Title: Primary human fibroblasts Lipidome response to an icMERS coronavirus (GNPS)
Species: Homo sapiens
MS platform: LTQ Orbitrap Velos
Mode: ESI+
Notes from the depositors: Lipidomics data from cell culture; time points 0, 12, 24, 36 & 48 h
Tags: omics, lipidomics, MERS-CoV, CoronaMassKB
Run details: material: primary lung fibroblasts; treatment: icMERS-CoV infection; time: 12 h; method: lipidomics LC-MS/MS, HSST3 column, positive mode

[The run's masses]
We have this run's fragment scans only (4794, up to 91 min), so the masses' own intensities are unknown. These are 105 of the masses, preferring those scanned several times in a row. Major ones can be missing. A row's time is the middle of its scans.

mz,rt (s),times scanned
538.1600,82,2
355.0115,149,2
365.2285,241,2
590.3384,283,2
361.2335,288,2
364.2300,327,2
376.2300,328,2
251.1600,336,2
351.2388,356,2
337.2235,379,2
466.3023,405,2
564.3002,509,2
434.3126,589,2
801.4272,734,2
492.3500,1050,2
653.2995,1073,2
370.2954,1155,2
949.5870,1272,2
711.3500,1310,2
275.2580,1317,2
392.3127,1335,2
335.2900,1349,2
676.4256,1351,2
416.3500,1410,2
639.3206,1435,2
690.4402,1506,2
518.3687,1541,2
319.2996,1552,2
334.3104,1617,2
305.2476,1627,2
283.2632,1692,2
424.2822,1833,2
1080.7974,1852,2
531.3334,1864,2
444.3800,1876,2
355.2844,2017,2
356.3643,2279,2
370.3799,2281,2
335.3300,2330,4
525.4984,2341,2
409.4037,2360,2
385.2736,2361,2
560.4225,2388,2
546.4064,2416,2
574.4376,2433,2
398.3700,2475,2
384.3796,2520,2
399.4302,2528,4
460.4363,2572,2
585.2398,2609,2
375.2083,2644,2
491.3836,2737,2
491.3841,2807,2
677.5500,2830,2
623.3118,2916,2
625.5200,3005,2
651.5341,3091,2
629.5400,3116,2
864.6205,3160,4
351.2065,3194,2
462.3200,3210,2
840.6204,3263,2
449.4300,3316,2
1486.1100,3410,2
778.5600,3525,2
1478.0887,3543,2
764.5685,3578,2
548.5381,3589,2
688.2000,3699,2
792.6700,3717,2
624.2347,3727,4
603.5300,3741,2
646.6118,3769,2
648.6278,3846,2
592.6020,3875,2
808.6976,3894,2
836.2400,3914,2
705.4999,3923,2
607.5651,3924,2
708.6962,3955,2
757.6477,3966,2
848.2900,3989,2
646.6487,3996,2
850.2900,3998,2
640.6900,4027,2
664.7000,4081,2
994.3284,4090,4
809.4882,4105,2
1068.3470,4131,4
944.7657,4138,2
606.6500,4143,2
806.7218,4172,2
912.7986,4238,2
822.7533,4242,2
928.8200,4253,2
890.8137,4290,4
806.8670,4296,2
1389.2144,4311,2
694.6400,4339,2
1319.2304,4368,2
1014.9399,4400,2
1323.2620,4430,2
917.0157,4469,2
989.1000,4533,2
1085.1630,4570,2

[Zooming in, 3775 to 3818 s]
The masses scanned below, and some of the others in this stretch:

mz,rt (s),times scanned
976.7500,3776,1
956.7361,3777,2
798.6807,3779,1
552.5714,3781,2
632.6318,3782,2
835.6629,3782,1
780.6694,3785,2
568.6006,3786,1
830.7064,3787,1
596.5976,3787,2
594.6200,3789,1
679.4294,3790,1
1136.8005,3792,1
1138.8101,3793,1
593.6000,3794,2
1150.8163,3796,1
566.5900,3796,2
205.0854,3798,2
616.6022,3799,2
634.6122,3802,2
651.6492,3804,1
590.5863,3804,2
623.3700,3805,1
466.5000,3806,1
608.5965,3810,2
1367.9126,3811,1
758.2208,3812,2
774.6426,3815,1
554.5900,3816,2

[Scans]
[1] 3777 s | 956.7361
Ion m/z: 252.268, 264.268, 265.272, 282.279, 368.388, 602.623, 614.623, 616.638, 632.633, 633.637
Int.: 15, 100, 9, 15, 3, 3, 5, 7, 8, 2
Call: Likely formula C54H103NO13 ([M+H-H2O]+, ion C54H102NO12+). Estimated probability 0.99. Likely class: Sphingolipids.
Peak assignments: m/z 252.268 C17H34N+; m/z 264.268 C18H34N+; m/z 282.279 C18H36NO+; m/z 614.623 C42H80NO+; m/z 616.638 C42H82NO+; m/z 632.633 C42H82NO2+

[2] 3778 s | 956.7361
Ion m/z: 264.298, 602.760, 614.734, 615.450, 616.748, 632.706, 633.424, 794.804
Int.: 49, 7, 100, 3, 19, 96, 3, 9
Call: The ion is C54H102NO12+. This scan alone may not settle the call.

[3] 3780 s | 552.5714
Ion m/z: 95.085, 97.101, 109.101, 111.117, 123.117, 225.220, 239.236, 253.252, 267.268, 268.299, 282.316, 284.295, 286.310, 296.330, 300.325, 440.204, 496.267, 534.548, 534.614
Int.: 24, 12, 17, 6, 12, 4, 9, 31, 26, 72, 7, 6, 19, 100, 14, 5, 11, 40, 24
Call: Likely formula C36H73NO2 ([M+H]+, ion C36H74NO2+). Estimated probability 0.74.
Candidates for C36H73NO2 [M+H]+, with the chance of each: N-(1-hydroxyoctadecan-2-yl)octadecanamide, CCCCCCCCCCCCCCCCCC(=O)NC(CO)CCCCCCCCCCCCCCCC, p=0.06; N-hydroxy-N-octadecyloctadecanamide, CCCCCCCCCCCCCCCCCCN(O)C(=O)CCCCCCCCCCCCCCCCC, p=0.05; none of these, p=0.89
Peak assignments: m/z 95.085 C7H11+; m/z 97.101 C7H13+; m/z 109.101 C8H13+; m/z 111.117 C8H15+; m/z 123.117 C9H15+; m/z 225.220 C15H29O+; m/z 239.236 C16H31O+; m/z 253.252 C17H33O+; m/z 267.268 C18H35O+; m/z 268.299 C18H38N+; m/z 282.316 C19H40N+; m/z 284.295 C18H38NO+; m/z 286.310 C18H40NO+; m/z 296.330 C20H42N+; m/z 300.325 C19H42NO+

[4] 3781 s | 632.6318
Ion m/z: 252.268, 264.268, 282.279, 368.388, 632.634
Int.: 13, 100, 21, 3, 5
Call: The fragments point to ceramide: Cer 18:1;O2/24:0, C42H83NO3, [M+H-H2O]+. Double-bond positions are not determined.
Peak assignments: m/z 252.268 C17H34N+; m/z 264.268 C18H34N+; m/z 282.279 C18H36NO+; m/z 632.634 C42H82NO2+ precursor

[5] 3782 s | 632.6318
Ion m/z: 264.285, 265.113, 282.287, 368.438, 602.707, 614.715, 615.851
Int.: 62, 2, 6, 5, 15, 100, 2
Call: The ion is C42H82NO2+. This scan alone may not settle the call. Some main peaks are unassigned, so the spectrum may be mixed.

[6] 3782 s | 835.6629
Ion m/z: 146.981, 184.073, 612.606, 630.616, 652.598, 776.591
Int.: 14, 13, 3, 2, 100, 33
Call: Likely formula C47H93N2O6P ([M+Na]+, ion C47H93N2NaO6P+). Estimated probability 0.96. Likely class: Sphingolipids.
Peak assignments: m/z 146.981 C2H5NaO4P+; m/z 776.591 C44H84NNaO6P+

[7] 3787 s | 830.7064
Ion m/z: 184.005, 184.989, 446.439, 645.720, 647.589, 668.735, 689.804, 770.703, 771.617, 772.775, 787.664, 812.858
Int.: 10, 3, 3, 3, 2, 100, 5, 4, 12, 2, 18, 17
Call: Comes out with scan 6, and the two masses fit one molecule, C47H93N2O6P, as [M+Na]+ there and [M+NH4]+ here. The ion is then C47H97N3O6P+.

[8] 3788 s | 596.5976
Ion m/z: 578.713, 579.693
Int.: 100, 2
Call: The ion is C38H78NO3+. This scan alone may not settle the call. Some main peaks are unassigned, so the spectrum may be mixed.

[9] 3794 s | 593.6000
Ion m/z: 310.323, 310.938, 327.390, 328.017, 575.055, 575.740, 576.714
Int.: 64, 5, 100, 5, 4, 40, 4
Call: The ion is C38H77N2O2+. This scan alone may not settle the call. Some main peaks are unassigned, so the spectrum may be mixed.

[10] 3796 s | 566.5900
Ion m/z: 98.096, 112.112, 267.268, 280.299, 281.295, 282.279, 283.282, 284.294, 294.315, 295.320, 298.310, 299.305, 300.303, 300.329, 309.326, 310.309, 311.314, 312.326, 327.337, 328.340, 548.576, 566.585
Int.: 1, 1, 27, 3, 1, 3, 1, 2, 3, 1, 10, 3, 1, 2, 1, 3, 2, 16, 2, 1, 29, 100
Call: Likely formula C37H75NO2 ([M+H]+, ion C37H76NO2+). Estimated probability 0.91.
Peak assignments: m/z 98.096 C6H12N+; m/z 112.112 C7H14N+; m/z 267.268 C18H35O+; m/z 280.299 C19H38N+; m/z 282.279 C18H36NO+; m/z 284.294 C18H38NO+; m/z 294.315 C20H40N+; m/z 298.310 C19H40NO+; m/z 310.309 C20H40NO+; m/z 312.326 C20H42NO+; m/z 548.576 C37H74NO+; m/z 566.585 C37H76NO2+ precursor

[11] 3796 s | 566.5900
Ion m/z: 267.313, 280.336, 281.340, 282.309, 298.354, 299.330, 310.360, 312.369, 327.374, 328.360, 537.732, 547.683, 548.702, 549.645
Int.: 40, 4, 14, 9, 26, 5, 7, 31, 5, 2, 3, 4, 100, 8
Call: The ion is C37H76NO2+. This scan alone may not settle the call. Some main peaks are unassigned, so the spectrum may be mixed.

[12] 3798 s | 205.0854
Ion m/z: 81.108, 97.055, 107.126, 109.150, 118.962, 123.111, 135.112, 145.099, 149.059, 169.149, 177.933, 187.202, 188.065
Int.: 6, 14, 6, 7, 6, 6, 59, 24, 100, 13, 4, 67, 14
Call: Tentative composition C12H13O3+. Some main peaks are unassigned, so the spectrum may be mixed.

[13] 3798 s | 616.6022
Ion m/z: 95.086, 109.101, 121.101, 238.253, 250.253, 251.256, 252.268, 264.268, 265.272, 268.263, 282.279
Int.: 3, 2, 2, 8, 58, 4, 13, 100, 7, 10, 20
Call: The ion is C41H78NO2+. Estimated probability 0.99. Likely class: Sphingolipids.
Peak assignments: m/z 238.253 C16H32N+; m/z 250.253 C17H32N+; m/z 252.268 C17H34N+; m/z 264.268 C18H34N+; m/z 268.263 C17H34NO+; m/z 282.279 C18H36NO+

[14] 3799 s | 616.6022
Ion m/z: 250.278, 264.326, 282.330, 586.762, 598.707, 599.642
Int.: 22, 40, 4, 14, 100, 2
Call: The ion is C41H78NO2+. This scan alone may not settle the call. Some main peaks are unassigned, so the spectrum may be mixed.

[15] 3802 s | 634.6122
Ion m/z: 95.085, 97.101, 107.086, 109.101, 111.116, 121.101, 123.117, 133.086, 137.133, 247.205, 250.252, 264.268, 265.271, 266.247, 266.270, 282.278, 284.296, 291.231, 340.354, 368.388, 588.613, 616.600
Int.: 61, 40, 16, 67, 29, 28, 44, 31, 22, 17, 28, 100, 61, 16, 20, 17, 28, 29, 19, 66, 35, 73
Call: Fragments are those of a ceramide. Mass fits Cer 18:1;O2/23:1, C41H79NO3, as [M+H]+. Double-bond positions are not determined.
Peak assignments: m/z 95.085 C7H11+; m/z 97.101 C7H13+; m/z 107.086 C8H11+; m/z 109.101 C8H13+; m/z 111.116 C8H15+; m/z 121.101 C9H13+; m/z 123.117 C9H15+; m/z 137.133 C10H17+; m/z 247.205 C17H27O+; m/z 250.252 C17H32N+; m/z 264.268 C18H34N+; m/z 266.247 C17H32NO+; m/z 282.278 C18H36NO+; m/z 284.296 C18H38NO+; m/z 291.231 C19H31O2+; m/z 368.388 C24H50NO+; m/z 616.600 C41H78NO2+

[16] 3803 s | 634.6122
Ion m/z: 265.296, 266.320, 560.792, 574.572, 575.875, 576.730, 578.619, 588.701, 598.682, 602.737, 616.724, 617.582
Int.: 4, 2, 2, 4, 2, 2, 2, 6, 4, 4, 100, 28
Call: The ion is C41H80NO3+. This scan alone may not settle the call.

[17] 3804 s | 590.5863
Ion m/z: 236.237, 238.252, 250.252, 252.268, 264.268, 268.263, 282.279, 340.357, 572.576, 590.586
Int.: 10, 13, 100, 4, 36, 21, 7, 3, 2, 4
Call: [M+H-H2O]+ of Cer 39:1;O2, C39H77NO3 (rule-based lipid annotation). Sum composition; the individual chains are not resolved.
Peak assignments: m/z 236.237 C16H30N+; m/z 238.252 C16H32N+; m/z 250.252 C17H32N+; m/z 252.268 C17H34N+; m/z 264.268 C18H34N+; m/z 268.263 C17H34NO+; m/z 282.279 C18H36NO+; m/z 590.586 C39H76NO2+ precursor

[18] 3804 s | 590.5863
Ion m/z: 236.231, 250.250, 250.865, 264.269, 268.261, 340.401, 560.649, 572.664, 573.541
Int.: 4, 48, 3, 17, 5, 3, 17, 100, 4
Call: The ion is C39H76NO2+. This scan alone may not settle the call. Some main peaks are unassigned, so the spectrum may be mixed.

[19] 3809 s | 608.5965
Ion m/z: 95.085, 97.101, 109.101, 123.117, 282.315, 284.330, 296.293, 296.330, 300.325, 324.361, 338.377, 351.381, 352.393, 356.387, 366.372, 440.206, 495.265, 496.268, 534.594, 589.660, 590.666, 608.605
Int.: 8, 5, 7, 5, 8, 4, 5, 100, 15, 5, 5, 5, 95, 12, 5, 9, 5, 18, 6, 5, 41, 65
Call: Likely formula C39H77NO3 ([M+H]+, ion C39H78NO3+). Estimated probability 0.71.
Peak assignments: m/z 95.085 C7H11+; m/z 97.101 C7H13+; m/z 109.101 C8H13+; m/z 123.117 C9H15+; m/z 282.315 C19H40N+; m/z 284.330 C19H42N+; m/z 296.293 C19H38NO+; m/z 296.330 C20H42N+; m/z 300.325 C19H42NO+; m/z 324.361 C22H46N+; m/z 338.377 C23H48N+; m/z 352.393 C24H50N+; m/z 356.387 C23H50NO+; m/z 366.372 C24H48NO+; m/z 534.594 C37H76N+

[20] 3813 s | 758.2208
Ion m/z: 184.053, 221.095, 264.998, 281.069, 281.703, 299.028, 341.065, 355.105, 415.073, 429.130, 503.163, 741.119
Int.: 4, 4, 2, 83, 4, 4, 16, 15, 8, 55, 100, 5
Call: Likely siloxane background ion. This scan alone may not settle the call. Estimated probability 0.93.

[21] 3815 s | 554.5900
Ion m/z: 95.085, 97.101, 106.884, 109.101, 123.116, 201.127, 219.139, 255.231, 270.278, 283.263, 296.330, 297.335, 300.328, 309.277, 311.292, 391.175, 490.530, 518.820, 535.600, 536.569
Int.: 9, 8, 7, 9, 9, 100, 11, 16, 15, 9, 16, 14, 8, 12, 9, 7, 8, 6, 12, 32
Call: Small ions: 123.116 C9H15+, 109.101 C8H13+, 97.101 C7H13+, 95.085 C7H11+. Formula: undetermined. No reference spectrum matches.

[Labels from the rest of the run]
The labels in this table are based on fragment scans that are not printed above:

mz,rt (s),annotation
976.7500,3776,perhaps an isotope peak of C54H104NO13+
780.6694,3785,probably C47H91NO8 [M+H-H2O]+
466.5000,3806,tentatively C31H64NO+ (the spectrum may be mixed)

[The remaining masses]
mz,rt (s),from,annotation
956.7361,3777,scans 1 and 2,probably C54H103NO13 [M+H-H2O]+
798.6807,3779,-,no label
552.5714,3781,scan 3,probably C36H73NO2 [M+H]+
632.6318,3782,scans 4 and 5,"Cer 18:1;O2/24:0, C42H83NO3 [M+H-H2O]+"
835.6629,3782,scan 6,probably C47H93N2O6P [M+Na]+
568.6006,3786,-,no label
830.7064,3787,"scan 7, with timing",probably [M+NH4]+ of the molecule that gives 835.6629 (C47H93N2O6P)
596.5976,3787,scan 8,probably C38H78NO3+ (the spectrum may be mixed)
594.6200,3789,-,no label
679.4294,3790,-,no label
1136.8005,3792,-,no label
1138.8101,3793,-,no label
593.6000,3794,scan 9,probably C38H77N2O2+ (the spectrum may be mixed)
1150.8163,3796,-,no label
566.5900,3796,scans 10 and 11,probably C37H75NO2 [M+H]+
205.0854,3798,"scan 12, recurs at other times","tentatively C12H13O3+ (the spectrum may be mixed) (perhaps background, or a peak's tail)"
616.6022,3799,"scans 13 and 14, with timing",probably [M+H-H2O]+ of the molecule that gives 634.6122 (Cer 18:1;O2/23:1)
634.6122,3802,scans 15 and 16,"Cer 18:1;O2/23:1, C41H79NO3 [M+H]+"
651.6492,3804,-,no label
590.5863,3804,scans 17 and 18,"Cer 39:1;O2, C39H77NO3 [M+H-H2O]+"
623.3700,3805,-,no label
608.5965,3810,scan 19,probably C39H77NO3 [M+H]+
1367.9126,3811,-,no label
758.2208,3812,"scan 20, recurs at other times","probably a siloxane background ion (perhaps background, or a peak's tail)"
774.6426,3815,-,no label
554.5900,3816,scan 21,no label

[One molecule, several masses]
- At 3782 s, 2 masses probably come from one molecule, C47H93N2O6P: 835.6629 [M+Na]+ and 830.7064 [M+NH4]+.
- At 3802 s, 2 masses probably come from one molecule, Cer 18:1;O2/23:1 (C41H79NO3): 634.6122 [M+H]+ and 616.6022 [M+H-H2O]+.